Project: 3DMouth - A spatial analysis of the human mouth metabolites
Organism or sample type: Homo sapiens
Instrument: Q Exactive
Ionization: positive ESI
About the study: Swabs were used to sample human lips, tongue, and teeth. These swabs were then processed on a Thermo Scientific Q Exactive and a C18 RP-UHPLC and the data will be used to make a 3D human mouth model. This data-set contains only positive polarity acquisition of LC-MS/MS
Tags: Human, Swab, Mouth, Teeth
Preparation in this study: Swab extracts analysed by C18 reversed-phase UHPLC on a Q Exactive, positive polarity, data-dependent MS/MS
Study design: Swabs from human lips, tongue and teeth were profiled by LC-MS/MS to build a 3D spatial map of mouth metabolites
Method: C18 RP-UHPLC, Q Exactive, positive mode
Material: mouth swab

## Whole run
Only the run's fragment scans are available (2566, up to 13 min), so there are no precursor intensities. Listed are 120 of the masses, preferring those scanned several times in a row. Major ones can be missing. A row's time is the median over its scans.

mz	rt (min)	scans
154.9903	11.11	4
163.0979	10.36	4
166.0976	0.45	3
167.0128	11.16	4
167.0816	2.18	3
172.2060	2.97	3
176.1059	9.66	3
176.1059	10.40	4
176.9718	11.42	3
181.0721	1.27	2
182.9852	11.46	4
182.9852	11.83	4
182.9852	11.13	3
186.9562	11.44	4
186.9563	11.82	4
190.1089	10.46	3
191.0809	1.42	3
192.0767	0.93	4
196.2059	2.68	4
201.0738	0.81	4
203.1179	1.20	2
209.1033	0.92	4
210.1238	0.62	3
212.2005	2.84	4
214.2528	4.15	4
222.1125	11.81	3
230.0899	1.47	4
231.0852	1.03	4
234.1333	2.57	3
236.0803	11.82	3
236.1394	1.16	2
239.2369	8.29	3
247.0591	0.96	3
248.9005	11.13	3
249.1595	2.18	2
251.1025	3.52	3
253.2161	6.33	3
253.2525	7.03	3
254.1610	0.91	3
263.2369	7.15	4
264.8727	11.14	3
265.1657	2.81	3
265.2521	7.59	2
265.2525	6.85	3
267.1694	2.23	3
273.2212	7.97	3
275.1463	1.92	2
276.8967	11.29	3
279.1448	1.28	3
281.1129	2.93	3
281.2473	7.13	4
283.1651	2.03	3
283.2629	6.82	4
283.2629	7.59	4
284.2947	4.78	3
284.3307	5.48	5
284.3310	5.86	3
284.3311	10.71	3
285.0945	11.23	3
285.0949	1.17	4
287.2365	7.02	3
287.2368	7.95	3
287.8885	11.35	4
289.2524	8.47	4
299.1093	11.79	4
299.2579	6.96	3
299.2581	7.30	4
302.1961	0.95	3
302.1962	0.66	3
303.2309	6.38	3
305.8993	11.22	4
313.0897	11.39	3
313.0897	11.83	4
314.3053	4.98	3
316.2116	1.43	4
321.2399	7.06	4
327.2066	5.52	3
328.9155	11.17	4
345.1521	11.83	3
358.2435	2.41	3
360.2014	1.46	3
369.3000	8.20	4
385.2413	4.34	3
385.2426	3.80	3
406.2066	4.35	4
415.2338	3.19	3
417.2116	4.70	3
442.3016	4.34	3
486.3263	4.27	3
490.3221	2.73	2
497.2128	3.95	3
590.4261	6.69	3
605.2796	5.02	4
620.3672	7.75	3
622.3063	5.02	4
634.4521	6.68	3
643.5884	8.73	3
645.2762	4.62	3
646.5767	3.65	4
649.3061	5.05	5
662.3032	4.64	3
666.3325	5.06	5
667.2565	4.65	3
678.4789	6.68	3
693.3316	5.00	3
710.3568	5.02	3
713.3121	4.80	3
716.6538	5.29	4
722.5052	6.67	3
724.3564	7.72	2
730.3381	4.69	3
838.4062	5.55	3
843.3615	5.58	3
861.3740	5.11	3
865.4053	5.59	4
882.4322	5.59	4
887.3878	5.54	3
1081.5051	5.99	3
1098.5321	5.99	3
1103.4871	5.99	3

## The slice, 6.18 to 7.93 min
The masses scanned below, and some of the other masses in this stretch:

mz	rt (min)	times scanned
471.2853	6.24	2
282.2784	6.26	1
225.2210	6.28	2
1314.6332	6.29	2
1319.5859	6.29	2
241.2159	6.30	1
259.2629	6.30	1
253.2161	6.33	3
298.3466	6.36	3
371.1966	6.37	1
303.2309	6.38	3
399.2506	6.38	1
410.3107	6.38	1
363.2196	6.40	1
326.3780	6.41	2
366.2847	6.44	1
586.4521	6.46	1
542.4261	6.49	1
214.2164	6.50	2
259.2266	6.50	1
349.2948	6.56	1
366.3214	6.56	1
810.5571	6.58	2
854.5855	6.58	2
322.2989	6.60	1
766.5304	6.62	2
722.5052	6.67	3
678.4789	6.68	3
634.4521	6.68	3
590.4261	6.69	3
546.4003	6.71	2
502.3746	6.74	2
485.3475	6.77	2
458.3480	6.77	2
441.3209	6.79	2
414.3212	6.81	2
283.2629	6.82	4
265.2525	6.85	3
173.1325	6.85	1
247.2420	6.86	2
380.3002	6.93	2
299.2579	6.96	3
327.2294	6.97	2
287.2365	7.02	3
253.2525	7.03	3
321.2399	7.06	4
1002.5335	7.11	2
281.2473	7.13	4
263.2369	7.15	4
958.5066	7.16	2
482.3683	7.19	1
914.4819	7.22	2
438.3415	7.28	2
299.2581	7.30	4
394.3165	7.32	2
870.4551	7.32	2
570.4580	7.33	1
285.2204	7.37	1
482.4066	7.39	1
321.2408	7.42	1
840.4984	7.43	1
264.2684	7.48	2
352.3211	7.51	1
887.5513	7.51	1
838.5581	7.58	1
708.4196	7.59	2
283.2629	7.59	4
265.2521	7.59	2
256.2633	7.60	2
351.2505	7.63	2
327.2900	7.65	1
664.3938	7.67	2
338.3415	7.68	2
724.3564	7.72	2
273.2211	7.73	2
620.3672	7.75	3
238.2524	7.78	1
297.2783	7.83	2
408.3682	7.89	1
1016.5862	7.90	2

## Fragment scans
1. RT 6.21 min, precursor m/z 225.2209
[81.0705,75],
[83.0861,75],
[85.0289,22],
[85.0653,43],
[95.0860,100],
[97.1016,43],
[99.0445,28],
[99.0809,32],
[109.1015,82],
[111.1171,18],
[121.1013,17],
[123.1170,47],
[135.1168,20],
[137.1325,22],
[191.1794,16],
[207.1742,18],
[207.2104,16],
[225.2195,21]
The ion is C15H29O+. (p = 0.99).
Peaks:
81.0705 C6H9+
83.0861 C6H11+
85.0653 C5H9O+
95.0860 C7H11+
97.1016 C7H13+
99.0809 C6H11O+
109.1015 C8H13+
111.1171 C8H15+
121.1013 C9H13+
123.1170 C9H15+
137.1325 C10H17+ loss of C5H12O
191.1794 C14H23+
207.2104 C15H27+ loss of H2O
225.2195 precursor

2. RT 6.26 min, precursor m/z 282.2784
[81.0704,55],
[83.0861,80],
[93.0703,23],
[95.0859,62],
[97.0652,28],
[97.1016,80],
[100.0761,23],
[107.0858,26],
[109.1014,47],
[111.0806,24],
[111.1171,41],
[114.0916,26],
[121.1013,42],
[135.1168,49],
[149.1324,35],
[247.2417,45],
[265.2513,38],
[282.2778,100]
FA 18:1 amide, C18H35NO, [M+H]+ (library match).
Peaks:
81.0704 C6H9+
83.0861 C6H11+
93.0703 C7H9+
95.0859 C7H11+
97.1016 C7H13+
100.0761 C5H10NO+
107.0858 C8H11+
109.1014 C8H13+
111.1171 C8H15+
114.0916 C6H12NO+
121.1013 C9H13+
135.1168 C10H15+
149.1324 C11H17+
247.2417 C18H31+ loss of H2O + NH3
282.2778 precursor

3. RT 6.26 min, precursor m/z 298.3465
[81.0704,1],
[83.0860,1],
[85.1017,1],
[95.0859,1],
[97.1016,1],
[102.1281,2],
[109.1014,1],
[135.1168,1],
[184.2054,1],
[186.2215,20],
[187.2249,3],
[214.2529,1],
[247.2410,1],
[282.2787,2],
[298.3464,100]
The ion is C20H44N+. (p = 0.97).
Peaks:
83.0860 C6H11+
97.1016 C7H13+
102.1281 C6H16N+
186.2215 C12H28N+
298.3464 precursor

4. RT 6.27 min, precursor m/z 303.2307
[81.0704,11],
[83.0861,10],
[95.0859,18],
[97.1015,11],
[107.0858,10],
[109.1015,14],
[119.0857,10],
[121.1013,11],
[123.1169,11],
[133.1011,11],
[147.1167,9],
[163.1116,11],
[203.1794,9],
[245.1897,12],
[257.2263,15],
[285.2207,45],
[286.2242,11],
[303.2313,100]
The ion is C20H31O2+. (p = 1.00).
Peaks:
81.0704 C6H9+
83.0861 C6H11+
95.0859 C7H11+
97.1015 C7H13+
107.0858 C8H11+
109.1015 C8H13+
119.0857 C9H11+
121.1013 C9H13+
123.1169 C9H15+
133.1011 C10H13+
147.1167 C11H15+
163.1116 C11H15O+
203.1794 C15H23+
245.1897 C17H25O+ loss of C3H6O
257.2263 C19H29+ loss of CH2O2
285.2207 C20H29O+ loss of H2O
303.2313 precursor

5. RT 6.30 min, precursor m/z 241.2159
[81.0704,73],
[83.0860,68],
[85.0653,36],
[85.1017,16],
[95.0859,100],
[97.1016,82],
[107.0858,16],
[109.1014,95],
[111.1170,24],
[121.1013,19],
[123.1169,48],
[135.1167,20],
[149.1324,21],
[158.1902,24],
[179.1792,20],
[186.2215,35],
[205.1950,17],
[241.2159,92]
The ion is C15H29O2+. (p = 1.00).
Peaks:
81.0704 C6H9+
83.0860 C6H11+
85.0653 C5H9O+
85.1017 C6H13+
95.0859 C7H11+
97.1016 C7H13+
107.0858 C8H11+
109.1014 C8H13+
111.1170 C8H15+
121.1013 C9H13+
123.1169 C9H15+
179.1792 C13H23+ loss of C2H6O2
205.1950 C15H25+ loss of 2 H2O
241.2159 precursor

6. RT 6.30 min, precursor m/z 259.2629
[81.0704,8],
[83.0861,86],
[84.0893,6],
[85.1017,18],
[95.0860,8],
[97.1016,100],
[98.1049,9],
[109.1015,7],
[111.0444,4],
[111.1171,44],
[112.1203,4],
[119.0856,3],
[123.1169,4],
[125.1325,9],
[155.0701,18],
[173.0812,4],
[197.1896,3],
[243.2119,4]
Ion C16H35O2+, likely [M+H]+ of C16H34O2; structure open. (p = 0.94).
Peaks:
81.0704 C6H9+
83.0861 C6H11+
85.1017 C6H13+
95.0860 C7H11+
97.1016 C7H13+
109.1015 C8H13+
111.1171 C8H15+
125.1325 C9H17+
Candidates for C16H34O2 [M+H]+, with the chance of each:
1,16-Hexadecanediol, OCCCCCCCCCCCCCCCCO: 11%
hexadecane-1,15-diol, CC(O)CCCCCCCCCCCCCCO: 5%
hexadecane-1,9-diol, CCCCCCCC(O)CCCCCCCCO (in silico): 4%
hexadecane-1,12-diol, CCCCC(O)CCCCCCCCCCCO: 4%
hexadecane-1,6-diol, CCCCCCCCCCC(O)CCCCCO (in silico): 3%
something else: 73%

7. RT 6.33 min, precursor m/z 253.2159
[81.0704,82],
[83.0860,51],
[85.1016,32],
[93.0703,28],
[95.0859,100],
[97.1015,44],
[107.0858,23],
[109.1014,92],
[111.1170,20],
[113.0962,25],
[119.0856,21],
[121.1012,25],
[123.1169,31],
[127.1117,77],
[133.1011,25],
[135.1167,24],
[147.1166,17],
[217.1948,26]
The ion is C16H29O2+. (p = 1.00). Class: Fatty Acyls.
Peaks:
81.0704 C6H9+
83.0860 C6H11+
85.1016 C6H13+
93.0703 C7H9+
95.0859 C7H11+
97.1015 C7H13+
107.0858 C8H11+
109.1014 C8H13+
111.1170 C8H15+
113.0962 C7H13O+
119.0856 C9H11+
121.1012 C9H13+
123.1169 C9H15+
127.1117 C8H15O+
133.1011 C10H13+
135.1167 C10H15+
217.1948 C16H25+ loss of 2 H2O

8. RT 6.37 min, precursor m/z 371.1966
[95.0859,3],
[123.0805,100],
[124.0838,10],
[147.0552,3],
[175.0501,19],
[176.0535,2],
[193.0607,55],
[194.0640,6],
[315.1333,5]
Ion C21H27N2O4+, likely [M+H]+ of C21H26N2O4; structure open. (p = 0.92). Class: Benzene and substituted derivatives.
Peaks:
123.0805 C8H11O+
175.0501 C9H7N2O2+
193.0607 C9H9N2O3+
315.1333 C17H19N2O4+ loss of C4H8

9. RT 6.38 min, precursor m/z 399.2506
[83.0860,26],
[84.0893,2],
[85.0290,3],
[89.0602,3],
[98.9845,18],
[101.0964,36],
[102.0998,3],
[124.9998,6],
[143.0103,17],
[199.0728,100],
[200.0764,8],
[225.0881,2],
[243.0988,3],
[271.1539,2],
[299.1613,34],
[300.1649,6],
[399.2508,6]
Level 3: C18H39O7P | [M+H]+ | Tri(butoxyethyl)phosphate or isomer | C(CCC)OCCOP(=O)(OCCOCCCC)OCCOCCCC.
Peaks:
83.0860 C6H11+
98.9845 H4O4P+
101.0964 C6H13O+
124.9998 C2H6O4P+
143.0103 C2H8O5P+
199.0728 C6H16O5P+
225.0881 C8H18O5P+
243.0988 C8H20O6P+
299.1613 C12H28O6P+
399.2508 precursor

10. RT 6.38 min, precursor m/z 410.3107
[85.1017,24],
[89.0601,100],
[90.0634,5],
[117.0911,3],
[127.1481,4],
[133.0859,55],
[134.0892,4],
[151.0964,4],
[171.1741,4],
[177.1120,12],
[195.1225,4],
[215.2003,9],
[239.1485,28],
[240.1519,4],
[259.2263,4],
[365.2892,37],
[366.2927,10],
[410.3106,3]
Ion C20H44NO7+, likely [M+NH4]+ of C20H40O7; structure open. (p = 0.90). Class: Carboxylic acids and derivatives.
Peaks:
85.1017 C6H13+
89.0601 C4H9O2+
133.0859 C6H13O3+
151.0964 C6H15O4+
171.1741 C11H23O+
177.1120 C8H17O4+
215.2003 C13H27O2+
239.1485 C10H23O6+
259.2263 C15H31O3+
365.2892 C19H41O6+ loss of CH3NO
410.3106 precursor
Candidates for C20H40O7 [M+NH4]+, with the chance of each:
CCCCCCCCCOCCOCCOCCOCCOCCOC=O (in silico): 14%
something else: 86%

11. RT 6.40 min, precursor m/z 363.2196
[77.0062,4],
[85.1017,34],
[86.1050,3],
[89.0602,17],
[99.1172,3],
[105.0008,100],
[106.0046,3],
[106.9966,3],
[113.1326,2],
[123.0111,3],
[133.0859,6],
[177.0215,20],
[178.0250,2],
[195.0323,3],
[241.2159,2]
Ion C18H35O5S+, likely [M+H]+ of C18H34O5S; structure open. (p = 0.96).
Peaks:
85.1017 C6H13+
105.0008 C3H5O2S+
177.0215 C6H9O4S+
Candidates for C18H34O5S [M+H]+, with the chance of each:
CCCCCCCCCCCCOC(=O)CCS(=O)CCC(=O)O (in silico): 12%
something else: 88%

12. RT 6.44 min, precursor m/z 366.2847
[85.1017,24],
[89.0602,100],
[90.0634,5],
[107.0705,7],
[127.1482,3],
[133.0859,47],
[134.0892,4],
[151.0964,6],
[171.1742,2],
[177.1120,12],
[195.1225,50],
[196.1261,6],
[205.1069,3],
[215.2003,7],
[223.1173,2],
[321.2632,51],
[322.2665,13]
Ion C18H40NO6+, likely [M+NH4]+ of C18H36O6; structure open. (p = 0.97). Class: Carboxylic acids and derivatives.
Peaks:
85.1017 C6H13+
89.0602 C4H9O2+
107.0705 C4H11O3+
133.0859 C6H13O3+
151.0964 C6H15O4+
177.1120 C8H17O4+
195.1225 C8H19O5+
215.2003 C13H27O2+
321.2632 C17H37O5+ loss of CH3NO

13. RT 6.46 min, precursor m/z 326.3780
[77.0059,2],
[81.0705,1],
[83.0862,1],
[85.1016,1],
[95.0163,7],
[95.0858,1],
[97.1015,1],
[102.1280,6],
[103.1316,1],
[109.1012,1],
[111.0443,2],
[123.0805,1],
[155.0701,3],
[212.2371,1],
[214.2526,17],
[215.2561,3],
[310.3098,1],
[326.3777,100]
The ion is C22H48N+. (p = 0.95).
Peaks:
85.1016 C6H13+
102.1280 C6H16N+
214.2526 C14H32N+
326.3777 precursor

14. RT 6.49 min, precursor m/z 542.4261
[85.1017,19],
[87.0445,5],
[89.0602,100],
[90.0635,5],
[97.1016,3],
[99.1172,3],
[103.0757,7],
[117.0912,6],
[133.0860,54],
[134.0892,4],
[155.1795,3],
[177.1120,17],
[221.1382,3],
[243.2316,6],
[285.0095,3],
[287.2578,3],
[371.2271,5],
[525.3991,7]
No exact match. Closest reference: Polidocanol, CCCCCCCCCCCCOCCOCCOCCOCCOCCOCCOCCOCCOCCO ([M+NH4]+ 600.4681), shifted by -58.0419 (-C3H6O). (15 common, 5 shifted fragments) So [M+NH4]+ of C27H56O9. Treat the relationship as a lead only.
Peaks:
85.1017 C6H13+
87.0445 C4H7O2+
89.0602 C4H9O2+
97.1016 C7H13+
99.1172 C7H15+
103.0757 C5H11O2+
117.0912 C6H13O2+
133.0860 C6H13O3+
155.1795 C11H23+
177.1120 C8H17O4+
221.1382 C10H21O5+
243.2316 C15H31O2+
371.2271 C16H35O9+
525.3991 C27H57O9+ loss of NH3

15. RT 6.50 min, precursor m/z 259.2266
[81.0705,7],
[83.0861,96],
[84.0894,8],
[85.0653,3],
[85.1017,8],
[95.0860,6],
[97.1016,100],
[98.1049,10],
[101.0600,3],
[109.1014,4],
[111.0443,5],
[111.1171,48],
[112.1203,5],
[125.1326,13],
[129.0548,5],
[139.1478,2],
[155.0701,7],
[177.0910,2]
Ion C15H31O3+, likely [M+H]+ of C15H30O3; structure open. (p = 0.91).
Peaks:
81.0705 C6H9+
83.0861 C6H11+
85.1017 C6H13+
95.0860 C7H11+
97.1016 C7H13+
111.1171 C8H15+
125.1326 C9H17+
Candidates for C15H30O3 [M+H]+, with the chance of each:
13-hydroxytridecyl acetate, CC(=O)OCCCCCCCCCCCCCO: 11%
something else: 89%

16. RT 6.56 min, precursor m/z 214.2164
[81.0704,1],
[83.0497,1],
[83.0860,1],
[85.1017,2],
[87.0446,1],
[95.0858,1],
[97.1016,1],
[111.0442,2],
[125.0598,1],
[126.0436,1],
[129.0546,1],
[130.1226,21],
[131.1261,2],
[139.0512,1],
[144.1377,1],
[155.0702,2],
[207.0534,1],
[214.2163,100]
Ion C13H28NO+, likely [M+H]+ of C13H27NO; structure open. (p = 0.96).
Peaks:
83.0860 C6H11+
85.1017 C6H13+
97.1016 C7H13+
130.1226 C7H16NO+ loss of C6H12
214.2163 precursor

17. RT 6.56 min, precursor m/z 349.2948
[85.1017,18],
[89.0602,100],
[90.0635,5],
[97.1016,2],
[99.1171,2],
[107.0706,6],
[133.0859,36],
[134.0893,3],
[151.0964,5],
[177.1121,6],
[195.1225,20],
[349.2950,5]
The ion is C19H41O5+. (p = 1.00).
Peaks:
85.1017 C6H13+
107.0706 C4H11O3+
151.0964 C6H15O4+
195.1225 C8H19O5+
349.2950 precursor

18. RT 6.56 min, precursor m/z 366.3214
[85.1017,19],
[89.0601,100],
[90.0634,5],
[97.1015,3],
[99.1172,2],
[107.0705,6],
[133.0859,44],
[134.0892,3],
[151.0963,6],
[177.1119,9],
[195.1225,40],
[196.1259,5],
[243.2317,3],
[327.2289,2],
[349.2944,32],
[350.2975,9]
Ion C19H44NO5+, likely [M+NH4]+ of C19H40O5; structure open. (p = 0.99). Class: Organooxygen compounds.
Peaks:
85.1017 C6H13+
107.0705 C4H11O3+
151.0963 C6H15O4+
195.1225 C8H19O5+
349.2944 C19H41O5+ loss of NH3
Candidates for C19H40O5 [M+NH4]+, with the chance of each:
2-[2-[2-(2-undecoxyethoxy)ethoxy]ethoxy]ethanol, CCCCCCCCCCCOCCOCCOCCOCCO: 49%
something else: 51%

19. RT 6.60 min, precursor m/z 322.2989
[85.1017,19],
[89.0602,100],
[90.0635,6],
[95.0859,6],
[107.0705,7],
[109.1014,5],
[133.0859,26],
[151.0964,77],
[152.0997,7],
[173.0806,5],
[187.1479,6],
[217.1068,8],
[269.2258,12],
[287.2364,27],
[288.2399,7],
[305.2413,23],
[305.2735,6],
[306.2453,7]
Small ions: 109.1014 C8H13+, 107.0705 C4H11O3+, 95.0859 C7H11+, 89.0602 C4H9O2+, 85.1017 C6H13+.

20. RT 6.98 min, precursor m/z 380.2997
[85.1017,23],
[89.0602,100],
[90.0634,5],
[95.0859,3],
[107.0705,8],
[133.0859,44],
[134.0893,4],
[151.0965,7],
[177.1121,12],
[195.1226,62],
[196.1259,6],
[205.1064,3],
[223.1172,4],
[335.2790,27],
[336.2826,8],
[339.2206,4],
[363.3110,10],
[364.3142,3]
Ion C19H42NO6+, likely [M+NH4]+ of C19H38O6; structure open. (p = 0.96).
Peaks:
85.1017 C6H13+
89.0602 C4H9O2+
107.0705 C4H11O3+
133.0859 C6H13O3+
151.0965 C6H15O4+
177.1121 C8H17O4+
195.1226 C8H19O5+
223.1172 C9H19O6+
335.2790 C18H39O5+ loss of CH3NO
Candidates for C19H38O6 [M+NH4]+, with the chance of each:
CCCCCCCCCCOCCOCCOCCOCCOC=O (in silico): 18%
something else: 82%

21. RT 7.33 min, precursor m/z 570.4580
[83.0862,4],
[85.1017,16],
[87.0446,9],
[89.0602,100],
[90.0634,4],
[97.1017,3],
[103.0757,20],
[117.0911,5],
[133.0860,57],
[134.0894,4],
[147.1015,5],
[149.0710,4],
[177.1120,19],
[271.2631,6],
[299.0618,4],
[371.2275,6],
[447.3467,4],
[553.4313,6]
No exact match. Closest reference: Polidocanol, CCCCCCCCCCCCOCCOCCOCCOCCOCCOCCOCCOCCOCCO ([M+NH4]+ 600.4681), shifted by -30.0106 (-CH2O). (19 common, 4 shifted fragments) Formula C29H60O9, [M+NH4]+. The scaffold is a hypothesis.
Peaks:
83.0862 C6H11+
85.1017 C6H13+
87.0446 C4H7O2+
89.0602 C4H9O2+
97.1017 C7H13+
103.0757 C5H11O2+
117.0911 C6H13O2+
133.0860 C6H13O3+
147.1015 C7H15O3+
177.1120 C8H17O4+
271.2631 C17H35O2+
371.2275 C16H35O9+
553.4313 C29H61O9+ loss of NH3

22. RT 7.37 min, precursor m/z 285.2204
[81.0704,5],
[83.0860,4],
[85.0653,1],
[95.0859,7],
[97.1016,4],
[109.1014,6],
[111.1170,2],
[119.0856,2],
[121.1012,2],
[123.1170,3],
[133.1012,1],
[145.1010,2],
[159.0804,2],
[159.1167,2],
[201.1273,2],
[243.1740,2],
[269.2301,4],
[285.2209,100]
The ion is C20H29O+. (p = 0.95).
Peaks:
81.0704 C6H9+
83.0860 C6H11+
85.0653 C5H9O+
95.0859 C7H11+
97.1016 C7H13+
109.1014 C8H13+
111.1170 C8H15+
119.0856 C9H11+
121.1012 C9H13+
123.1170 C9H15+
133.1012 C10H13+
145.1010 C11H13+
159.0804 C11H11O+
159.1167 C12H15+
201.1273 C14H17O+ loss of C6H12
243.1740 C17H23O+ loss of C3H6
285.2209 precursor

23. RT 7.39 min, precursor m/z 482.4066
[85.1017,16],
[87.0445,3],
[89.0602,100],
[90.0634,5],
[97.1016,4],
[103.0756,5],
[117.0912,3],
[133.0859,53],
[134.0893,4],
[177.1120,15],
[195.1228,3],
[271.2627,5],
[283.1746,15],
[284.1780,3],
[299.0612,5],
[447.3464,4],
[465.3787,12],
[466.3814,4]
Ion C25H56NO7+, likely [M+NH4]+ of C25H52O7; structure open. (p = 0.99).
Peaks:
85.1017 C6H13+
103.0756 C5H11O2+
283.1746 C12H27O7+
465.3787 C25H53O7+ loss of NH3

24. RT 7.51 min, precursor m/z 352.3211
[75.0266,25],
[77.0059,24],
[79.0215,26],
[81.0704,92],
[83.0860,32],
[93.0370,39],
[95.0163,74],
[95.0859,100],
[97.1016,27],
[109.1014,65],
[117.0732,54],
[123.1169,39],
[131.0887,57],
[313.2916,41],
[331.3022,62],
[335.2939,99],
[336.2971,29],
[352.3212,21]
The ion is C22H42NO2+. (p = 0.95).
Peaks:
81.0704 C6H9+
83.0860 C6H11+
95.0859 C7H11+
97.1016 C7H13+
109.1014 C8H13+
123.1169 C9H15+
335.2939 C22H39O2+ loss of NH3
352.3212 precursor

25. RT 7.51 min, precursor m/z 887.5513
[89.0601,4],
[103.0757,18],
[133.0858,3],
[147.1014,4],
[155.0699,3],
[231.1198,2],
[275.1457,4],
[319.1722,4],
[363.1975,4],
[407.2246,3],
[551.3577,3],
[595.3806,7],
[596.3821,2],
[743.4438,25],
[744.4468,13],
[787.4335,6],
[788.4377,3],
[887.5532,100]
Small ions: 103.0757 C5H11O2+, 89.0601 C4H9O2+.

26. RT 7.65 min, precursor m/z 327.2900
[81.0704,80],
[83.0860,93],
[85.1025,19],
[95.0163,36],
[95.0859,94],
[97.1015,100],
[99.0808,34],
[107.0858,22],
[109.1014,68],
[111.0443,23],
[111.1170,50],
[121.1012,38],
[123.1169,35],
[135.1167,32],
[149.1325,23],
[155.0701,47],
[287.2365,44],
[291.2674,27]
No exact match. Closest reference: Lactobacillic acid, CCCCCCC1CC1CCCCCCCCCC(=O)O ([M+H]+ 297.2788), shifted by +30.0106 (+CH2O). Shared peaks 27, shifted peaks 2. Ion C20H39O3+, neutral C20H38O3. Treat the relationship as a lead only.
Peaks:
81.0704 C6H9+
83.0860 C6H11+
95.0859 C7H11+
97.1015 C7H13+
107.0858 C8H11+
109.1014 C8H13+
111.1170 C8H15+
121.1012 C9H13+
123.1169 C9H15+
135.1167 C10H15+
149.1325 C11H17+
291.2674 C20H35O+ loss of 2 H2O

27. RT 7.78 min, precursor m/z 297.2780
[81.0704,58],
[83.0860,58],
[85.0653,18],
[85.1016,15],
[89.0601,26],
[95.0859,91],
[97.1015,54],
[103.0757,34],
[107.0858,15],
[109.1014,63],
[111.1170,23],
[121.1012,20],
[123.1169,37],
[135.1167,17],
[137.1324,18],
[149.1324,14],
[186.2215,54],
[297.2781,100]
Ion C19H37O2+, likely [M+H]+ of C19H36O2; structure open. (p = 0.77).
Peaks:
81.0704 C6H9+
83.0860 C6H11+
85.0653 C5H9O+
85.1016 C6H13+
95.0859 C7H11+
97.1015 C7H13+
103.0757 C5H11O2+
107.0858 C8H11+
109.1014 C8H13+
111.1170 C8H15+
121.1012 C9H13+
123.1169 C9H15+
135.1167 C10H15+
137.1324 C10H17+
149.1324 C11H17+
297.2781 precursor

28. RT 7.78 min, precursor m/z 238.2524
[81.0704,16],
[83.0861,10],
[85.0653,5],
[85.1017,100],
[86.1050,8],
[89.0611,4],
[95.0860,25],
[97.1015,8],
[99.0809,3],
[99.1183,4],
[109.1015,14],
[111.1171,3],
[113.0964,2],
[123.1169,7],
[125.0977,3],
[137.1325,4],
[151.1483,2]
The ion is C16H32N+. (p = 0.96).
Peaks:
81.0704 C6H9+
83.0861 C6H11+
85.1017 C6H13+
95.0860 C7H11+
97.1015 C7H13+
109.1015 C8H13+
123.1169 C9H15+
137.1325 C10H17+
Candidates for C16H33NO [M+H-H2O]+, with the chance of each:
Palmitamide, CCCCCCCCCCCCCCCC(N)=O: 19%
something else: 81%

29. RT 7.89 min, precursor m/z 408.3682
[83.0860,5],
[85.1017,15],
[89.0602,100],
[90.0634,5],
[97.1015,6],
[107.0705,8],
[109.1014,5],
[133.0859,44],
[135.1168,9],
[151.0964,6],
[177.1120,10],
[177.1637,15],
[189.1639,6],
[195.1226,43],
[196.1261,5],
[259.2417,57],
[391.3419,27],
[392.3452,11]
Ion C22H50NO5+, likely [M+NH4]+ of C22H46O5; structure open. (p = 0.91).
Peaks:
83.0860 C6H11+
85.1017 C6H13+
97.1015 C7H13+
107.0705 C4H11O3+
109.1014 C8H13+
135.1168 C10H15+
151.0964 C6H15O4+
177.1637 C13H21+
189.1639 C14H21+
195.1226 C8H19O5+
391.3419 C22H47O5+ loss of NH3
Candidates for C22H46O5 [M+NH4]+, with the chance of each:
2-[2-[2-(2-tetradecoxyethoxy)ethoxy]ethoxy]ethanol, CCCCCCCCCCCCCCOCCOCCOCCOCCO: 49%
CCCCCCCCCCC(C)CCOCCOCCOCCOCCO (in silico): 3%
something else: 48%

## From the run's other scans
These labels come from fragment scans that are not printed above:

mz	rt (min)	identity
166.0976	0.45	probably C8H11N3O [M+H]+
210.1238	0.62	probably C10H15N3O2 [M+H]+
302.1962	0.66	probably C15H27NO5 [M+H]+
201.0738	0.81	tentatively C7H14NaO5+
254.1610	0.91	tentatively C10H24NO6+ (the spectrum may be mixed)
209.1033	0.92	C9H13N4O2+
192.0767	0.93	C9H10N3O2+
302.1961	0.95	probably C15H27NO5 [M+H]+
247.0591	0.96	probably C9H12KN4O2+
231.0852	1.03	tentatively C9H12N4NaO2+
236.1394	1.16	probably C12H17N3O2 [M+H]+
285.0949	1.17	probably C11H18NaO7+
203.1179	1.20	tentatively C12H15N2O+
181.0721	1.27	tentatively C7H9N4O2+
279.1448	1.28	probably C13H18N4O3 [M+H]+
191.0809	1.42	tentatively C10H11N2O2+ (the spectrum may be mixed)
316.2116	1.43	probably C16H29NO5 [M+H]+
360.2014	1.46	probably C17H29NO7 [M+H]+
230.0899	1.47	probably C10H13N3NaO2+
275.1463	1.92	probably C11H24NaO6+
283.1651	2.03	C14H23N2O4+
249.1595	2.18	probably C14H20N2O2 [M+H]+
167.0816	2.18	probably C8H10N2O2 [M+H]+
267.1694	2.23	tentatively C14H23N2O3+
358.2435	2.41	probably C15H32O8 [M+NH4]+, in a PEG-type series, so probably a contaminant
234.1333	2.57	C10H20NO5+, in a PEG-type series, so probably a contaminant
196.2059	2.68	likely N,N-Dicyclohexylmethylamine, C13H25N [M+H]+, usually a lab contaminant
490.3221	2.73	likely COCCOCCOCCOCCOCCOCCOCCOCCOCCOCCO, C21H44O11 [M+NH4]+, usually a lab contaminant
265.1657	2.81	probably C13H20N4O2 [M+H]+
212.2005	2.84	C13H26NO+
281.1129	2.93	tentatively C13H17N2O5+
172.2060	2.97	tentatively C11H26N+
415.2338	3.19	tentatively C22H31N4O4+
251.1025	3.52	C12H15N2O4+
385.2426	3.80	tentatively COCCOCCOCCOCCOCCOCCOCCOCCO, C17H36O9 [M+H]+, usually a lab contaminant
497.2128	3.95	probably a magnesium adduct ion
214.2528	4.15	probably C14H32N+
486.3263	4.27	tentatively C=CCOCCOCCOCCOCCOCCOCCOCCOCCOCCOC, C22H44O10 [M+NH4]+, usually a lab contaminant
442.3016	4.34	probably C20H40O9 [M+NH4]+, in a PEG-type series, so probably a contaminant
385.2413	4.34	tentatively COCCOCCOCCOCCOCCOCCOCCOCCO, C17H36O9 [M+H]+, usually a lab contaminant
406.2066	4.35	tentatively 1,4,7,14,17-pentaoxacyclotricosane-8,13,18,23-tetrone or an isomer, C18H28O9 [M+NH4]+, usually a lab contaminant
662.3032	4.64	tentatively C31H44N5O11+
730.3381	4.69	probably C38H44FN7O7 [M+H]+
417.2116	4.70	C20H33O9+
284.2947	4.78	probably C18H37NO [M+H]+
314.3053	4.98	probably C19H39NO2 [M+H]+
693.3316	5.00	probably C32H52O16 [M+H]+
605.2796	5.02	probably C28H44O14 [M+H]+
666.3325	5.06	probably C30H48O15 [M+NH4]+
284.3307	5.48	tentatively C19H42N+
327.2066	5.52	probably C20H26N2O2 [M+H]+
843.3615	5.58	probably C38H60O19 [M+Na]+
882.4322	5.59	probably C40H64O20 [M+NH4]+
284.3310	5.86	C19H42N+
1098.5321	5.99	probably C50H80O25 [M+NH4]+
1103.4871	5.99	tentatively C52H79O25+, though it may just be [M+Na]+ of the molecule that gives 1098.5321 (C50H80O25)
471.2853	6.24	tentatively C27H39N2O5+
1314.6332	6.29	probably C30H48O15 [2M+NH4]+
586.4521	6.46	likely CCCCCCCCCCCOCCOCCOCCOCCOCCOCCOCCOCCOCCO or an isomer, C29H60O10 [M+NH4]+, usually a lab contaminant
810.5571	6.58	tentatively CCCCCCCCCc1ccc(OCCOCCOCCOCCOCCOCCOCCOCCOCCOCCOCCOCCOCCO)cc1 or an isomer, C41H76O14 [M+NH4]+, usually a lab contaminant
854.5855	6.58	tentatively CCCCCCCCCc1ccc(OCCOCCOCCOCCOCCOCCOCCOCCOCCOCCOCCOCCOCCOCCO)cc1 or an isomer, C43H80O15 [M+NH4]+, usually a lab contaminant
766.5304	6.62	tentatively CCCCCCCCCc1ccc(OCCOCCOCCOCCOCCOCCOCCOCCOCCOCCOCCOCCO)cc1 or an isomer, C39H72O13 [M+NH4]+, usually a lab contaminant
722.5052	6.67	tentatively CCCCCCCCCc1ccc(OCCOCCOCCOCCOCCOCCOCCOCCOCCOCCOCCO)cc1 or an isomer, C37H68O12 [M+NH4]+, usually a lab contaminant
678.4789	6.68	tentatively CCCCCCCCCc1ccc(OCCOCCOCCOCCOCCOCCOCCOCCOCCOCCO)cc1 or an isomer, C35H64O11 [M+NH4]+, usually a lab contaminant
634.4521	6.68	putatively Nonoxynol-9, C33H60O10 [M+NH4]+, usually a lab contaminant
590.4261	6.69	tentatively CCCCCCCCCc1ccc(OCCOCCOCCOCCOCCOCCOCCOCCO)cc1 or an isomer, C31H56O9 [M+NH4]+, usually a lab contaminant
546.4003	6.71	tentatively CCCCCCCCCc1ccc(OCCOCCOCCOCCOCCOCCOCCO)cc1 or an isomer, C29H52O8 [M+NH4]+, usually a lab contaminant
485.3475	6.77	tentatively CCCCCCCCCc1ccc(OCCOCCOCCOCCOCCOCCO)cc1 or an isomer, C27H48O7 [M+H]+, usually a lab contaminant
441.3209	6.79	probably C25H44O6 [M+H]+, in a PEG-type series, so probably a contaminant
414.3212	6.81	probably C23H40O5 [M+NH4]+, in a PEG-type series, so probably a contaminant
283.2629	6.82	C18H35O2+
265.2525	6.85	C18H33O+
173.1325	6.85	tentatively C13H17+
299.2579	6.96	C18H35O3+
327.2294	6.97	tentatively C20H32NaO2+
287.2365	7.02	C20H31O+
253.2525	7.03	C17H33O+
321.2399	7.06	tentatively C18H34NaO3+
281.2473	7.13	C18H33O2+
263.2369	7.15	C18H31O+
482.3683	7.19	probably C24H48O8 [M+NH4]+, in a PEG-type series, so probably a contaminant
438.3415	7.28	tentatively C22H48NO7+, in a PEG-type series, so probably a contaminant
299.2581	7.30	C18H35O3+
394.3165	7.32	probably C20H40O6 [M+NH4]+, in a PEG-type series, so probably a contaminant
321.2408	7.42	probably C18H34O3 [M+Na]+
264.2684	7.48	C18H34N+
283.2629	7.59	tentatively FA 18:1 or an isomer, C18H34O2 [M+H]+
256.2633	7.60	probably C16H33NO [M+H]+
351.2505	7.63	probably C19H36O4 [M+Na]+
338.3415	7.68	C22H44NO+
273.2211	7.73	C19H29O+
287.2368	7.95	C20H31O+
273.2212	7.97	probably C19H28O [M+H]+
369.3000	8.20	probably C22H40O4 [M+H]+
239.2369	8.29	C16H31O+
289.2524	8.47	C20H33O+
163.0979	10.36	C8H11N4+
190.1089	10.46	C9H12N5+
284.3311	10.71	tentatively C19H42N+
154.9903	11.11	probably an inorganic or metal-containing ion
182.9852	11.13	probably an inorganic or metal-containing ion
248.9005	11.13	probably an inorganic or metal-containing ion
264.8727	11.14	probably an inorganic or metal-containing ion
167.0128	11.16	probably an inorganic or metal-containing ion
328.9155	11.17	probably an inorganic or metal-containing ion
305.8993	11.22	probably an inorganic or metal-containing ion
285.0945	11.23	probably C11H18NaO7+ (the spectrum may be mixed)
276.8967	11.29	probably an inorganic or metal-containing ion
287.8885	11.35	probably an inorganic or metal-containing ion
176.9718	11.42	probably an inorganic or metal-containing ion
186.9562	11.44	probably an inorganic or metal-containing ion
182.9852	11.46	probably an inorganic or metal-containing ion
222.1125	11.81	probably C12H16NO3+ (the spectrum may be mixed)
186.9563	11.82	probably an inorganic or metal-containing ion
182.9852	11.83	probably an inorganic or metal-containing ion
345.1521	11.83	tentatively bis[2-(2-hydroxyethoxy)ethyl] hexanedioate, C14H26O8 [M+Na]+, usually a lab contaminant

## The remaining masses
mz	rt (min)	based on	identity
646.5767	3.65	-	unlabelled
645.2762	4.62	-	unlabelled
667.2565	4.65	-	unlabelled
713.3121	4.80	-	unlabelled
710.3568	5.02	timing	probably [M+NH4]+ of the molecule that gives 693.3316 (C32H52O16)
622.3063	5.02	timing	probably [M+NH4]+ of the molecule that gives 605.2796 (C28H44O14)
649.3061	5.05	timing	probably [M+H]+ of the molecule that gives 666.3325 (C30H48O15)
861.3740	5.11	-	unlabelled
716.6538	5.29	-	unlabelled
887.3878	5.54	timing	probably [M+Na]+ of the molecule that gives 882.4322 (C40H64O20)
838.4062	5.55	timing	probably [M+NH4]+ of the molecule that gives 843.3615 (C38H60O19)
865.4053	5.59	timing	probably [M+H]+ of the molecule that gives 882.4322 (C40H64O20)
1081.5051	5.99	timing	probably [M+H]+ of the molecule that gives 1098.5321 (C50H80O25)
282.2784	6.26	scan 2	putatively FA 18:1 amide, C18H35NO [M+H]+, usually a lab contaminant
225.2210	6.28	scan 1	C15H29O+
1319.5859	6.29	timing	probably [2M+Na]+ of the molecule that gives 1314.6332 (C30H48O15)
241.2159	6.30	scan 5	C15H29O2+
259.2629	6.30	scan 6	probably C16H34O2 [M+H]+
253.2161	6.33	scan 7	C16H29O2+
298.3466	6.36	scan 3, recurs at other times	C20H44N+ (perhaps background, or a peak's tail)
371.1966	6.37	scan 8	probably C21H26N2O4 [M+H]+
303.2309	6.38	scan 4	C20H31O2+
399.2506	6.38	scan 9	tentatively Tri(butoxyethyl)phosphate or an isomer, C18H39O7P [M+H]+, usually a lab contaminant
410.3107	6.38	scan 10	probably C20H40O7 [M+NH4]+
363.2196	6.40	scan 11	probably C18H34O5S [M+H]+
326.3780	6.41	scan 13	C22H48N+
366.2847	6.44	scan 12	probably C18H36O6 [M+NH4]+
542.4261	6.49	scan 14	probably C27H56O9 [M+NH4]+, in a PEG-type series, so probably a contaminant
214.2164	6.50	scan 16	probably C13H27NO [M+H]+
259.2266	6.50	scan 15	probably C15H30O3 [M+H]+
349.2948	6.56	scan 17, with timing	probably [M+H]+ of the molecule that gives 366.3214 (C19H40O5), in a PEG-type series, so probably a contaminant
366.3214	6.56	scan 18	probably C19H40O5 [M+NH4]+, in a PEG-type series, so probably a contaminant
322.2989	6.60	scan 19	unlabelled
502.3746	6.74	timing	probably [M+NH4]+ of the molecule that gives 485.3475 (tentatively CCCCCCCCCc1ccc(OCCOCCOCCOCCOCCOCCO)cc1 or an isomer), usually a lab contaminant
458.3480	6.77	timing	probably [M+NH4]+ of the molecule that gives 441.3209 (C25H44O6), in a PEG-type series, so probably a contaminant
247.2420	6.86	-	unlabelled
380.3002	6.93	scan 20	probably C19H38O6 [M+NH4]+, in a PEG-type series, so probably a contaminant
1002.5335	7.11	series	likely an ethoxylated polymer, in a series 44.026 Da apart in neutral mass
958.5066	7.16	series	likely an ethoxylated polymer, in a series 44.026 Da apart in neutral mass
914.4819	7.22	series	likely an ethoxylated polymer, in a series 44.026 Da apart in neutral mass
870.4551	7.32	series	likely an ethoxylated polymer, in a series 44.026 Da apart in neutral mass
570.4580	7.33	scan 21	probably C29H60O9 [M+NH4]+
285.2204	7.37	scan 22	C20H29O+
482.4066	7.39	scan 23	probably C25H52O7 [M+NH4]+
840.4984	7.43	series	likely an ethoxylated polymer, in a series 44.026 Da apart in neutral mass
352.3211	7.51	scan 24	C22H42NO2+
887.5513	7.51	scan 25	unlabelled
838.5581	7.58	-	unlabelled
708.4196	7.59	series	likely an ethoxylated polymer, in a series 44.026 Da apart in neutral mass
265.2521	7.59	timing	probably [M+H-H2O]+ of the molecule that gives 283.2629 (tentatively FA 18:1 or an isomer)
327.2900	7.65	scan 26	probably C20H38O3 [M+H]+
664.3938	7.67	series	likely an ethoxylated polymer, in a series 44.026 Da apart in neutral mass
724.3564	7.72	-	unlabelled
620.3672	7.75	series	likely an ethoxylated polymer, in a series 44.026 Da apart in neutral mass
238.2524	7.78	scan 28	C16H32N+
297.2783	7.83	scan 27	probably C19H36O2 [M+H]+
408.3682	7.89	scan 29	probably C22H46O5 [M+NH4]+
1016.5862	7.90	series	likely an ethoxylated polymer, in a series 44.026 Da apart in neutral mass
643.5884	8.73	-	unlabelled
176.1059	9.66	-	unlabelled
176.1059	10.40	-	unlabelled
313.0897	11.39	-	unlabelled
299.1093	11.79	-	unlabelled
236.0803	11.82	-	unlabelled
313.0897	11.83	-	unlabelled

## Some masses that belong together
- At 5.00 min, 2 masses probably come from one molecule, C32H52O16: 693.3316 [M+H]+ and 710.3568 [M+NH4]+.
- At 5.02 min, 2 masses probably come from one molecule, C28H44O14: 605.2796 [M+H]+ and 622.3063 [M+NH4]+.
- At 5.06 min, 2 masses probably come from one molecule, C30H48O15: 666.3325 [M+NH4]+ and 649.3061 [M+H]+.
- At 5.58 min, 2 masses probably come from one molecule, C38H60O19: 843.3615 [M+Na]+ and 838.4062 [M+NH4]+.
- At 5.59 min, 3 masses probably come from one molecule, C40H64O20: 882.4322 [M+NH4]+, 865.4053 [M+H]+ and 887.3878 [M+Na]+.
- At 5.99 min, 2 masses probably come from one molecule, C50H80O25: 1098.5321 [M+NH4]+ and 1081.5051 [M+H]+.
- At 6.29 min, 2 masses probably come from one molecule, C30H48O15: 1314.6332 [2M+NH4]+ and 1319.5859 [2M+Na]+.
- At 6.56 min, 2 masses probably come from one molecule, C19H40O5, in a PEG-type series, so probably a contaminant: 366.3214 [M+NH4]+ and 349.2948 [M+H]+.
- At 6.77 min, 2 masses probably come from one molecule, tentatively CCCCCCCCCc1ccc(OCCOCCOCCOCCOCCOCCO)cc1 or an isomer (C27H48O7), usually a lab contaminant: 485.3475 [M+H]+ and 502.3746 [M+NH4]+.
- At 6.79 min, 2 masses probably come from one molecule, C25H44O6, in a PEG-type series, so probably a contaminant: 441.3209 [M+H]+ and 458.3480 [M+NH4]+.
- At 7.59 min, 2 masses probably come from one molecule, tentatively FA 18:1 or an isomer (C18H34O2): 283.2629 [M+H]+ and 265.2521 [M+H-H2O]+.